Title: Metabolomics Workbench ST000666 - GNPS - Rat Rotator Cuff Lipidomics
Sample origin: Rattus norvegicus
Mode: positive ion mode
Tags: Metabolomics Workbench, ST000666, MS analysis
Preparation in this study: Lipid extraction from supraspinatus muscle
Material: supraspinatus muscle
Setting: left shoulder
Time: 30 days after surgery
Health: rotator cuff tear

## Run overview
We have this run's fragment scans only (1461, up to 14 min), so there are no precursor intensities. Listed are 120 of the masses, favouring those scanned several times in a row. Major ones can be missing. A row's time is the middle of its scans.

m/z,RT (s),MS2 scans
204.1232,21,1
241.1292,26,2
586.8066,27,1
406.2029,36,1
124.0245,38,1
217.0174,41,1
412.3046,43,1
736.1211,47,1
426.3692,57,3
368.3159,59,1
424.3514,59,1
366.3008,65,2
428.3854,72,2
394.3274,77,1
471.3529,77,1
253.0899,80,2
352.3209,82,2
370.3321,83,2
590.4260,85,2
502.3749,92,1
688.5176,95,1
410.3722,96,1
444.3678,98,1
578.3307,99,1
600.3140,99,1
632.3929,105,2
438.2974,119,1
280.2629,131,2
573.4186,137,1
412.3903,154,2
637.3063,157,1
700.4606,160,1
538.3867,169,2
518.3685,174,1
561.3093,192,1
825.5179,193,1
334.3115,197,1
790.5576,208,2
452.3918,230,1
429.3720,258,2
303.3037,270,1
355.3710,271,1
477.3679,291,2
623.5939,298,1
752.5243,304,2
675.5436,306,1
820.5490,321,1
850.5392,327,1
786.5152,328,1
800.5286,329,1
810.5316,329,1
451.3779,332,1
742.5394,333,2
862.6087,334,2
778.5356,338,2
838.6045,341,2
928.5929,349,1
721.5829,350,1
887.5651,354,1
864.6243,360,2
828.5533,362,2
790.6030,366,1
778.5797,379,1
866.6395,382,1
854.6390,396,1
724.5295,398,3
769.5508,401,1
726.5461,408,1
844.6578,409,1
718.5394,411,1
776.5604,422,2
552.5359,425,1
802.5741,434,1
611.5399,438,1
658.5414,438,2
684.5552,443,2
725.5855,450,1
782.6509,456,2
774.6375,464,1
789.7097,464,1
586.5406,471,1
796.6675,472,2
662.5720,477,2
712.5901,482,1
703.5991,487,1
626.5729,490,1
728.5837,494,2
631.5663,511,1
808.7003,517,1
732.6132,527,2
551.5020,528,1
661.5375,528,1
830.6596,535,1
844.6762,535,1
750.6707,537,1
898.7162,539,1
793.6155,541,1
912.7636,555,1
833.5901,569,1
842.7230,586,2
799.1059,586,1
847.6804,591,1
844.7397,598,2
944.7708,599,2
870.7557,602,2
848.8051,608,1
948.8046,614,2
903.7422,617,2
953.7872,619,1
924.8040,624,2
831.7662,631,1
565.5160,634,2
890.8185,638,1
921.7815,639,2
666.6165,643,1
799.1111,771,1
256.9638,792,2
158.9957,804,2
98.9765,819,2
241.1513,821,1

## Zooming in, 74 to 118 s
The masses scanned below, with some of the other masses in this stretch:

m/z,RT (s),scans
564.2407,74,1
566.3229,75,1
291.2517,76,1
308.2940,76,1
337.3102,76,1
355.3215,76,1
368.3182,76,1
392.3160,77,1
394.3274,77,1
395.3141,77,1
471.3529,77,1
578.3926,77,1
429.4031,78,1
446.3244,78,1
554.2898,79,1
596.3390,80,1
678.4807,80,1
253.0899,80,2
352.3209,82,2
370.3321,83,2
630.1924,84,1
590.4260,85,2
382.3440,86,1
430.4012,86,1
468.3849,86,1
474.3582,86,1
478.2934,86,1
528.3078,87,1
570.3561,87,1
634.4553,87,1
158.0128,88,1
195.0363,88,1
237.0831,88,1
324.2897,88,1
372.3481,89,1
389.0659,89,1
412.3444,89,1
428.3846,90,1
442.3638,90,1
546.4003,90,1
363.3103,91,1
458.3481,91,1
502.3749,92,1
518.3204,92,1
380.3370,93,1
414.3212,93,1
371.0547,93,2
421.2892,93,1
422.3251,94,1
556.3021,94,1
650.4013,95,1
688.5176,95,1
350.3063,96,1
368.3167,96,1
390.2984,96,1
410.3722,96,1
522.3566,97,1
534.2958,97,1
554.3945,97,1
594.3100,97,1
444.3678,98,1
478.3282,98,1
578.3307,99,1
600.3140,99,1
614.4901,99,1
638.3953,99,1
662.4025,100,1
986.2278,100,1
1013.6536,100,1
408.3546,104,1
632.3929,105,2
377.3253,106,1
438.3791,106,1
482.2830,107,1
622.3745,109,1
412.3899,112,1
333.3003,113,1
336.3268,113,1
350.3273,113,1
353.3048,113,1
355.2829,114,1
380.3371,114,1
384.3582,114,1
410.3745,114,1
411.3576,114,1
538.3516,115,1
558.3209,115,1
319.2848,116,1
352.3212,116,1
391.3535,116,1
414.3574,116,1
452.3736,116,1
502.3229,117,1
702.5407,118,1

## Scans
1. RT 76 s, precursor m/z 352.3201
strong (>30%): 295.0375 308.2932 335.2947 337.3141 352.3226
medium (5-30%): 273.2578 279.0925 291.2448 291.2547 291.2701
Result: Precursor loses NH3 to 335.2947. Formula: undetermined. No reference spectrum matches.

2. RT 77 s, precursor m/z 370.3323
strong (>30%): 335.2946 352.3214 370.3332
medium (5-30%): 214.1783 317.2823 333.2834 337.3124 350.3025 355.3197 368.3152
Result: Ion C22H44NO3+, likely [M+H]+ of C22H43NO3; structure open.
Annotated peaks: 335.2946 C22H39O2+ (loss of H2O + NH3) | 352.3214 C22H42NO2+ (loss of H2O) | 370.3332 precursor

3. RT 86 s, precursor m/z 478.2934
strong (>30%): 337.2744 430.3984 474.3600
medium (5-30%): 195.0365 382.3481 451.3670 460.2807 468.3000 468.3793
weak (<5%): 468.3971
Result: Level 3: LPE 18:2 | C23H44NO7P | [M+H]+.
Annotated peaks: 337.2744 C21H37O3+ | 460.2807 C23H43NO6P+ (loss of H2O)

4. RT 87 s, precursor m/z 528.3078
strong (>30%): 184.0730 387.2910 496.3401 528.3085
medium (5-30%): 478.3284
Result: The ion is C27H47NO7P+. Likely class: Glycerophospholipids.
Annotated peaks: 184.0730 C5H15NO4P+ | 387.2910 C25H39O3+ | 528.3085 precursor

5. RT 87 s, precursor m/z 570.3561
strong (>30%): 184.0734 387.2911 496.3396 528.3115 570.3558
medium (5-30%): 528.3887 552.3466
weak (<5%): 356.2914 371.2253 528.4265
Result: lysophosphatidylcholine; LPC 22:5; C30H52NO7P; [M+H]+. The chain is known only by its carbons and double bonds.
Annotated peaks: 184.0734 C5H15NO4P+ | 387.2911 C25H39O3+ | 528.3115 C27H47NO7P+ (loss of C3H6) | 552.3466 C30H51NO6P+ (loss of H2O) | 570.3558 precursor

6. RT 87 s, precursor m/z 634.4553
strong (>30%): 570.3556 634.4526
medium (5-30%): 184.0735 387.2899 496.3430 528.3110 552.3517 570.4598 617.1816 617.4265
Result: Ion formula probably C33H64NO10+. A better scan would help confirm this. Much of the strong signal is not assigned to this ion.

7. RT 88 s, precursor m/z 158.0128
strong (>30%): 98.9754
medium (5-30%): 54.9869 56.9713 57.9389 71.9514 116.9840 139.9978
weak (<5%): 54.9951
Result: Reads as inorganic or metal-containing ion.

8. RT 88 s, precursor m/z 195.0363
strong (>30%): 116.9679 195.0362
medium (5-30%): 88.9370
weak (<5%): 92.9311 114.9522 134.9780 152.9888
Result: Reads as inorganic or metal-containing ion.

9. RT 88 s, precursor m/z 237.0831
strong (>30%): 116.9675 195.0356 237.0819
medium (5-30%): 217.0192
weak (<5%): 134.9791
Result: Reads as inorganic or metal-containing ion.

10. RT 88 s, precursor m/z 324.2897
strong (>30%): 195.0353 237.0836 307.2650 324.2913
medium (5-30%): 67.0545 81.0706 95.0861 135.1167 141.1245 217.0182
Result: Ion formula probably C20H38NO2+.

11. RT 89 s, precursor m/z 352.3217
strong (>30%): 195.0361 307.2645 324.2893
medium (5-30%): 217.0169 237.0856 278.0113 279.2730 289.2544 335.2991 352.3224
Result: This mass peaks at the same time as that of scan 2, and the two masses fit one molecule, C22H43NO3, as [M+H]+ there and [M+H-H2O]+ here. So this ion is probably C22H42NO2+.
Annotated peaks: 289.2544 C20H33O+ | 307.2645 C20H35O2+ (loss of C2H7N) | 324.2893 C20H38NO2+ (loss of C2H4) | 352.3224 precursor

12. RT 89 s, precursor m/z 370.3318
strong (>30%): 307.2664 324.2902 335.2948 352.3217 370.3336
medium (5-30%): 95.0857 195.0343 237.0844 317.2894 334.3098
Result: The ion is C22H44NO3+.
Annotated peaks: 95.0857 C7H11+ | 324.2902 C20H38NO2+ (loss of C2H6O) | 334.3098 C22H40NO+ (loss of 2 H2O) | 335.2948 C22H39O2+ (loss of H2O + NH3) | 352.3217 C22H42NO2+ (loss of H2O) | 370.3336 precursor

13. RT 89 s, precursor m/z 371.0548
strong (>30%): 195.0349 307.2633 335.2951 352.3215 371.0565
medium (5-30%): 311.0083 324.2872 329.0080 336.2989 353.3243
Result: Reads as metal adduct ion. A better scan would help confirm this.

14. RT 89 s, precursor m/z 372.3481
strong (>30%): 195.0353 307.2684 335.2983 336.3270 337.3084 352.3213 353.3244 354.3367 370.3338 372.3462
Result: The ion is C22H46NO3+.

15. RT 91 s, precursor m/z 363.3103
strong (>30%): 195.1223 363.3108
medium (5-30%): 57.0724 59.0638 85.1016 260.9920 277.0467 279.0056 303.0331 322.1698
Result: Tentatively 3,6,9,12-Tetraoxatetracosan-1-ol, CCCCCCCCCCCCOCCOCCOCCOCCO or a related isomer (C20H42O5, [M+H]+).

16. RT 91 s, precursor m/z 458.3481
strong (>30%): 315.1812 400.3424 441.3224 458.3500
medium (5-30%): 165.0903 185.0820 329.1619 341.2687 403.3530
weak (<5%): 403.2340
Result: The ion is C25H48NO6+. A better scan would help confirm this.
Annotated peaks: 165.0903 C10H13O2+ | 185.0820 C9H13O4+ | 315.1812 C16H27O6+ | 341.2687 C20H37O4+ | 400.3424 C23H46NO4+ (loss of C2H2O2) | 441.3224 C25H45O6+ (loss of NH3) | 458.3500 precursor

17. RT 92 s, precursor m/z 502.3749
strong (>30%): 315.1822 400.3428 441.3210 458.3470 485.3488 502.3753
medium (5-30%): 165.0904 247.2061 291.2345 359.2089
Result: Ion formula probably C27H52NO7+. A better scan would help confirm this.
Annotated peaks: 165.0904 C10H13O2+ | 247.2061 C17H27O+ | 315.1822 C16H27O6+ | 400.3428 C23H46NO4+ | 441.3210 C25H45O6+ (loss of C2H7NO) | 458.3470 C25H48NO6+ (loss of C2H4O) | 485.3488 C27H49O7+ (loss of NH3) | 502.3753 precursor

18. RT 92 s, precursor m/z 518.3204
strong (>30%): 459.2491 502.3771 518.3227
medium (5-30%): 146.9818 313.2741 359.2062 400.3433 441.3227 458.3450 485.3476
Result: Tentatively the lipid LPC 16:0 (C24H50NO7P, [M+Na]+).

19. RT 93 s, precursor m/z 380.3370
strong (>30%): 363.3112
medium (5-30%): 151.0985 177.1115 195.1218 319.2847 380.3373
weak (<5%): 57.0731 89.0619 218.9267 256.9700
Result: Comes out with scan 15, and together they fit one molecule, C20H42O5, as [M+H]+ there and [M+NH4]+ here. [M+NH4]+ of C20H42O5; probably 3,6,9,12-Tetraoxatetracosan-1-ol, CCCCCCCCCCCCOCCOCCOCCOCCO or a near isomer. Likely class: Organooxygen compounds.
Annotated peaks: 195.1218 C8H19O5+ | 319.2847 C18H39O4+ (loss of C2H7NO) | 363.3112 C20H43O5+ (loss of NH3) | 380.3373 precursor

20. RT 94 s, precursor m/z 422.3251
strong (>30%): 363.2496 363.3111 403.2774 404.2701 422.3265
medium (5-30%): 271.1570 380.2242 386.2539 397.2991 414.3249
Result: Ion formula probably C23H45NNaO4+. A better scan would help confirm this.

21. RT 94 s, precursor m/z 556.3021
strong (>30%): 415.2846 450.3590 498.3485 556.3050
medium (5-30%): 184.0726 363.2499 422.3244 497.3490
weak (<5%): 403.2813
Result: The ion is C28H47NO8P+.

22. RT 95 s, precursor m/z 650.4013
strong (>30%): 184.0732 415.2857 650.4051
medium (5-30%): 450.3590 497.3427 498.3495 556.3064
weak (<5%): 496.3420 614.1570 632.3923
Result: Ion formula probably C32H61NO10P+.
Annotated peaks: 184.0732 C5H15NO4P+ | 450.3590 C27H48NO4+ | 632.3923 C32H59NO9P+ (loss of H2O) | 650.4051 precursor

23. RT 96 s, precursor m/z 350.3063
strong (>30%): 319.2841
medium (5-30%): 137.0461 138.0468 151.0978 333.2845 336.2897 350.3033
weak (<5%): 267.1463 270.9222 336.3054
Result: The ion is C22H40NO2+. Another ion of the same compound would help confirm this.

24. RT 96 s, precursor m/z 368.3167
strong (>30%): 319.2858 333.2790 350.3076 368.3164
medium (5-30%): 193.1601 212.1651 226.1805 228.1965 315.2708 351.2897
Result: The ion is C22H42NO3+.
Annotated peaks: 212.1651 C12H22NO2+ | 226.1805 C13H24NO2+ | 228.1965 C13H26NO2+ | 319.2858 C21H37NO+• | 333.2790 C22H37O2+ (loss of H2O + NH3) | 350.3076 C22H40NO2+ (loss of H2O) | 351.2897 C22H39O3+ (loss of NH3) | 368.3164 precursor

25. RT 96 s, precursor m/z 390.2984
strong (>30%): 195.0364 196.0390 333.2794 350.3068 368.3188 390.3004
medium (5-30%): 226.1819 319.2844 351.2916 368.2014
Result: The ion is C22H41NNaO3+. Another ion of the same compound would help confirm this.

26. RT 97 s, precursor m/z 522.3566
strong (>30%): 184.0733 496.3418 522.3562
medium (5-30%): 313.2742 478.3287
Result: The ion is C26H53NO7P+. Likely class: Glycerophospholipids.
Annotated peaks: 184.0733 C5H15NO4P+ | 313.2742 C19H37O3+ | 478.3287 C24H49NO6P+ (loss of C2H4O) | 496.3418 C24H51NO7P+ (loss of C2H2) | 522.3562 precursor

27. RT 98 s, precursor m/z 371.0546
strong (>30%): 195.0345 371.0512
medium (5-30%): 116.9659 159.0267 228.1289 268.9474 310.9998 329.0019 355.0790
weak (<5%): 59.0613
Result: Reads as metal adduct ion.

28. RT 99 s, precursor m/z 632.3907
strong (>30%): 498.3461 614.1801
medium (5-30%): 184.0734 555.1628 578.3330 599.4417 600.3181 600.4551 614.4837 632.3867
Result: Ion formula probably C32H59NO9P+. A better scan would help confirm this. Much of the strong signal is not assigned to this ion.

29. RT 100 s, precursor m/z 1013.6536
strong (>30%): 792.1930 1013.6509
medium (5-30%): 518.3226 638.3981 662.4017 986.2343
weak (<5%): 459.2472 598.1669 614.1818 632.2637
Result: Ion formula probably C48H100N2NaO14P2+. A better scan would help confirm this.

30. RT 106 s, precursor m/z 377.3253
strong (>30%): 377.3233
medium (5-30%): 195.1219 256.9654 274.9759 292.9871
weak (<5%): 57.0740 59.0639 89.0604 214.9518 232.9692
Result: By mass alone: 89.0604 C4H9O2+. Formula: undetermined. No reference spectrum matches.

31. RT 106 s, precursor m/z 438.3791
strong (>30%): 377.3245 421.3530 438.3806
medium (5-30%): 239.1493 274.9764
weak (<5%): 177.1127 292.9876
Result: Ion C23H52NO6+, likely [M+NH4]+ of C23H48O6; structure open. Likely class: Organooxygen compounds.
Annotated peaks: 239.1493 C10H23O6+ | 377.3245 C21H45O5+ (loss of C2H7NO) | 421.3530 C23H49O6+ (loss of NH3) | 438.3806 precursor

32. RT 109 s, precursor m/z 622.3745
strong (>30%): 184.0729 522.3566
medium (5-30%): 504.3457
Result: Formula candidates: C37H52NO7+, score 0.52. The first would be C37H51NO7 as [M+H]+. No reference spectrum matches.

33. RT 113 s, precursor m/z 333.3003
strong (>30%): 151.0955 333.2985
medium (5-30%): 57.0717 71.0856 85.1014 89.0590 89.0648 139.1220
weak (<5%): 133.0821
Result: The ion is C19H41O4+. A better scan would help confirm this.

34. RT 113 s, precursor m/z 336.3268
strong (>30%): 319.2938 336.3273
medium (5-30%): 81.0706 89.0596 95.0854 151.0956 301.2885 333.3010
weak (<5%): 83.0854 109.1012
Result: Ion formula probably C22H42NO+.

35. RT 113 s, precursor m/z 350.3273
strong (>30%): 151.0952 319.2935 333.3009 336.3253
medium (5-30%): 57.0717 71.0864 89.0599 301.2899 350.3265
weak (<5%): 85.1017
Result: Ion formula probably C19H44NO4+. Another ion of the same compound would help confirm this.

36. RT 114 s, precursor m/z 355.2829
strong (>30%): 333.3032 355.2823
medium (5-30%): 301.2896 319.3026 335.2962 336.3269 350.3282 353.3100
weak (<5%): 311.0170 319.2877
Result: Ion formula probably C19H40NaO4+. Another ion of the same compound would help confirm this. Much of the strong signal is not assigned to this ion.

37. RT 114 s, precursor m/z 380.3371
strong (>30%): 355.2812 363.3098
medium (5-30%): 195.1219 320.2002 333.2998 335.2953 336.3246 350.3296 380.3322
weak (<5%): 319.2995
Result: Ion formula probably C20H46NO5+. Much of the strong signal is not assigned to this ion.

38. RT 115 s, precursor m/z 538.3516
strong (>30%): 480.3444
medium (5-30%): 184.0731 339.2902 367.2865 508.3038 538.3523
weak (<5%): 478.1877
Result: Tentatively the lipid PC 18:0 (C26H52NO8P, [M+H]+). A better scan would help confirm this.
Annotated peaks: 184.0731 C5H15NO4P+ | 339.2902 C21H39O3+ | 367.2865 C22H39O4+ | 480.3444 C24H51NO6P+ (loss of C2H2O2) | 508.3038 C24H47NO8P+ (loss of C2H6) | 538.3523 precursor

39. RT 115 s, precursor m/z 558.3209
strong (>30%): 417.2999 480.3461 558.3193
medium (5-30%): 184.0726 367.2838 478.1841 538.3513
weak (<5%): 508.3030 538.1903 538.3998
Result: Precursor loses C2H8NO4P to 417.2999. Formula candidates: C28H49NO8P+, score 0.23. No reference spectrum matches.

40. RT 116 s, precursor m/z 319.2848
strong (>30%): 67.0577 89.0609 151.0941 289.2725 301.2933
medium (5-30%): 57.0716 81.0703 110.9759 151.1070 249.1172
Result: Ion formula probably C18H39O4+.

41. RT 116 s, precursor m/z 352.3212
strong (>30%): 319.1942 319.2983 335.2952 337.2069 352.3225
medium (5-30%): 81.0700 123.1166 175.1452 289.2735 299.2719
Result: Ion formula probably C22H42NO2+.

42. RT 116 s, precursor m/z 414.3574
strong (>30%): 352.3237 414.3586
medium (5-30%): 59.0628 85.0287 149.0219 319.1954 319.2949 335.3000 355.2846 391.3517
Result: Ion formula probably C24H48NO4+. A better scan would help confirm this.

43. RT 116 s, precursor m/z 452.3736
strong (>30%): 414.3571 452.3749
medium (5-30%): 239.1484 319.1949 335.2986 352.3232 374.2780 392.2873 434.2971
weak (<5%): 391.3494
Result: Formula candidates: C27H50NO4+, score 0.45. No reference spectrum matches.

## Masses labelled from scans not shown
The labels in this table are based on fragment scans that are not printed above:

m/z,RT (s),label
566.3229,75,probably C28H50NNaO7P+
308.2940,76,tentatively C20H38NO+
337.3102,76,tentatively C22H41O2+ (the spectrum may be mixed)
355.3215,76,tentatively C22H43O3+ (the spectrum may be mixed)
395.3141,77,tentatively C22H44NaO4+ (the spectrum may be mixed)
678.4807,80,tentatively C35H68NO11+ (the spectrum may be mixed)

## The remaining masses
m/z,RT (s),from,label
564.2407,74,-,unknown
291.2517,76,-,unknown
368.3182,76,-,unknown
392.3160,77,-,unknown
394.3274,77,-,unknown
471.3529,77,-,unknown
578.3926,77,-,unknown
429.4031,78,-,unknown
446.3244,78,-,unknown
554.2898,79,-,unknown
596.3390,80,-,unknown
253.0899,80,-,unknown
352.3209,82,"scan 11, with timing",probably [M+H-H2O]+ of the molecule that gives 370.3321 (C22H43NO3)
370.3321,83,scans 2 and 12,probably C22H43NO3 [M+H]+
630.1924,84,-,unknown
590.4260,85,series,"probably a PEG-type polymer or detergent, in a series with steps of C2H4O"
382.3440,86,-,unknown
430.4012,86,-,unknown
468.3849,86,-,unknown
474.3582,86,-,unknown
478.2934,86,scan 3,"LPE 18:2, C23H44NO7P [M+H]+"
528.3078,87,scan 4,C27H47NO7P+
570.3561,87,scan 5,"LPC 22:5, C30H52NO7P [M+H]+"
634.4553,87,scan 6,tentatively C33H64NO10+ (the spectrum may be mixed)
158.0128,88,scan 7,probably an inorganic or metal-containing ion
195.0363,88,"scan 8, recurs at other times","probably an inorganic or metal-containing ion (perhaps background, or a peak's tail)"
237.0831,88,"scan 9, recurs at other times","probably an inorganic or metal-containing ion (perhaps background, or a peak's tail)"
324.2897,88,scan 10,tentatively C20H38NO2+
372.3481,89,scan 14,probably C22H46NO3+
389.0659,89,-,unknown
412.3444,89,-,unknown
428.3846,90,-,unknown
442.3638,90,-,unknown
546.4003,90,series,"probably a PEG-type polymer or detergent, in a series with steps of C2H4O"
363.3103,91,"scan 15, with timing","probably [M+H]+ of the molecule that gives 380.3370 (likely 3,6,9,12-Tetraoxatetracosan-1-ol or an isomer), usually a lab contaminant"
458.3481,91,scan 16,"probably C25H48NO6+, in a PEG-type series, so probably a contaminant"
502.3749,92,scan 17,"tentatively C27H52NO7+, in a PEG-type series, so probably a contaminant"
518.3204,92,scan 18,"tentatively LPC 16:0, C24H50NO7P [M+Na]+"
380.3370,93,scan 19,"likely 3,6,9,12-Tetraoxatetracosan-1-ol or an isomer, C20H42O5 [M+NH4]+, usually a lab contaminant"
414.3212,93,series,"probably a PEG-type polymer or detergent, in a series with steps of C2H4O"
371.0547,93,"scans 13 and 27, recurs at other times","probably a metal adduct ion (perhaps background, or a peak's tail)"
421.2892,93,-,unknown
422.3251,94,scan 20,tentatively C23H45NNaO4+
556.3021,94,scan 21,probably C28H47NO8P+
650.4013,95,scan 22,tentatively C32H61NO10P+
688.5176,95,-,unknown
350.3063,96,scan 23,probably C22H40NO2+
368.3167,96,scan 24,C22H42NO3+
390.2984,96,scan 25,probably C22H41NNaO3+
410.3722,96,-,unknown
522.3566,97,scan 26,C26H53NO7P+
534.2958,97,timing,probably [M+K]+ of the molecule that gives 518.3204 (tentatively LPC 16:0)
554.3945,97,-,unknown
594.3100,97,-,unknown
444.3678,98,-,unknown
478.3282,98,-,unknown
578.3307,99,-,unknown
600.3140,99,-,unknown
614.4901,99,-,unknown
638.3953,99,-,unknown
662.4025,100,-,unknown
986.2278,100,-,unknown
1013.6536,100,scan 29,tentatively C48H100N2NaO14P2+
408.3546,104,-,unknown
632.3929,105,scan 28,tentatively C32H59NO9P+ (the spectrum may be mixed)
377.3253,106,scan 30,unknown
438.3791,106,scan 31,probably C23H48O6 [M+NH4]+
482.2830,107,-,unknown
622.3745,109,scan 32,unknown
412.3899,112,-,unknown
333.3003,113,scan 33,probably C19H41O4+
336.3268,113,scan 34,tentatively C22H42NO+
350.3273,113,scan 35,tentatively C19H44NO4+
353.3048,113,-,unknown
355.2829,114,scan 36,tentatively C19H40NaO4+ (the spectrum may be mixed)
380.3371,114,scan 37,tentatively C20H46NO5+ (the spectrum may be mixed)
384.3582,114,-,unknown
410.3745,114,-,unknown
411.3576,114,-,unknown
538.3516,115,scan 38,"tentatively PC 18:0, C26H52NO8P [M+H]+"
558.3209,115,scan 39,unknown
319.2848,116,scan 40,tentatively C18H39O4+
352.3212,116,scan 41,tentatively C22H42NO2+
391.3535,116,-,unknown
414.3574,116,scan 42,tentatively C24H48NO4+
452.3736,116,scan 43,unknown
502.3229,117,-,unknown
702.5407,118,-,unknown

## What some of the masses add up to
- At 83 s, 2 masses probably come from one molecule, C22H43NO3: 370.3321 [M+H]+ and 352.3209 [M+H-H2O]+.
- At 92 s, 2 masses probably come from one molecule, tentatively LPC 16:0 (C24H50NO7P): 518.3204 [M+Na]+ and 534.2958 [M+K]+.
- At 93 s, 2 masses probably come from one molecule, likely 3,6,9,12-Tetraoxatetracosan-1-ol or an isomer (C20H42O5), usually a lab contaminant: 380.3370 [M+NH4]+ and 363.3103 [M+H]+.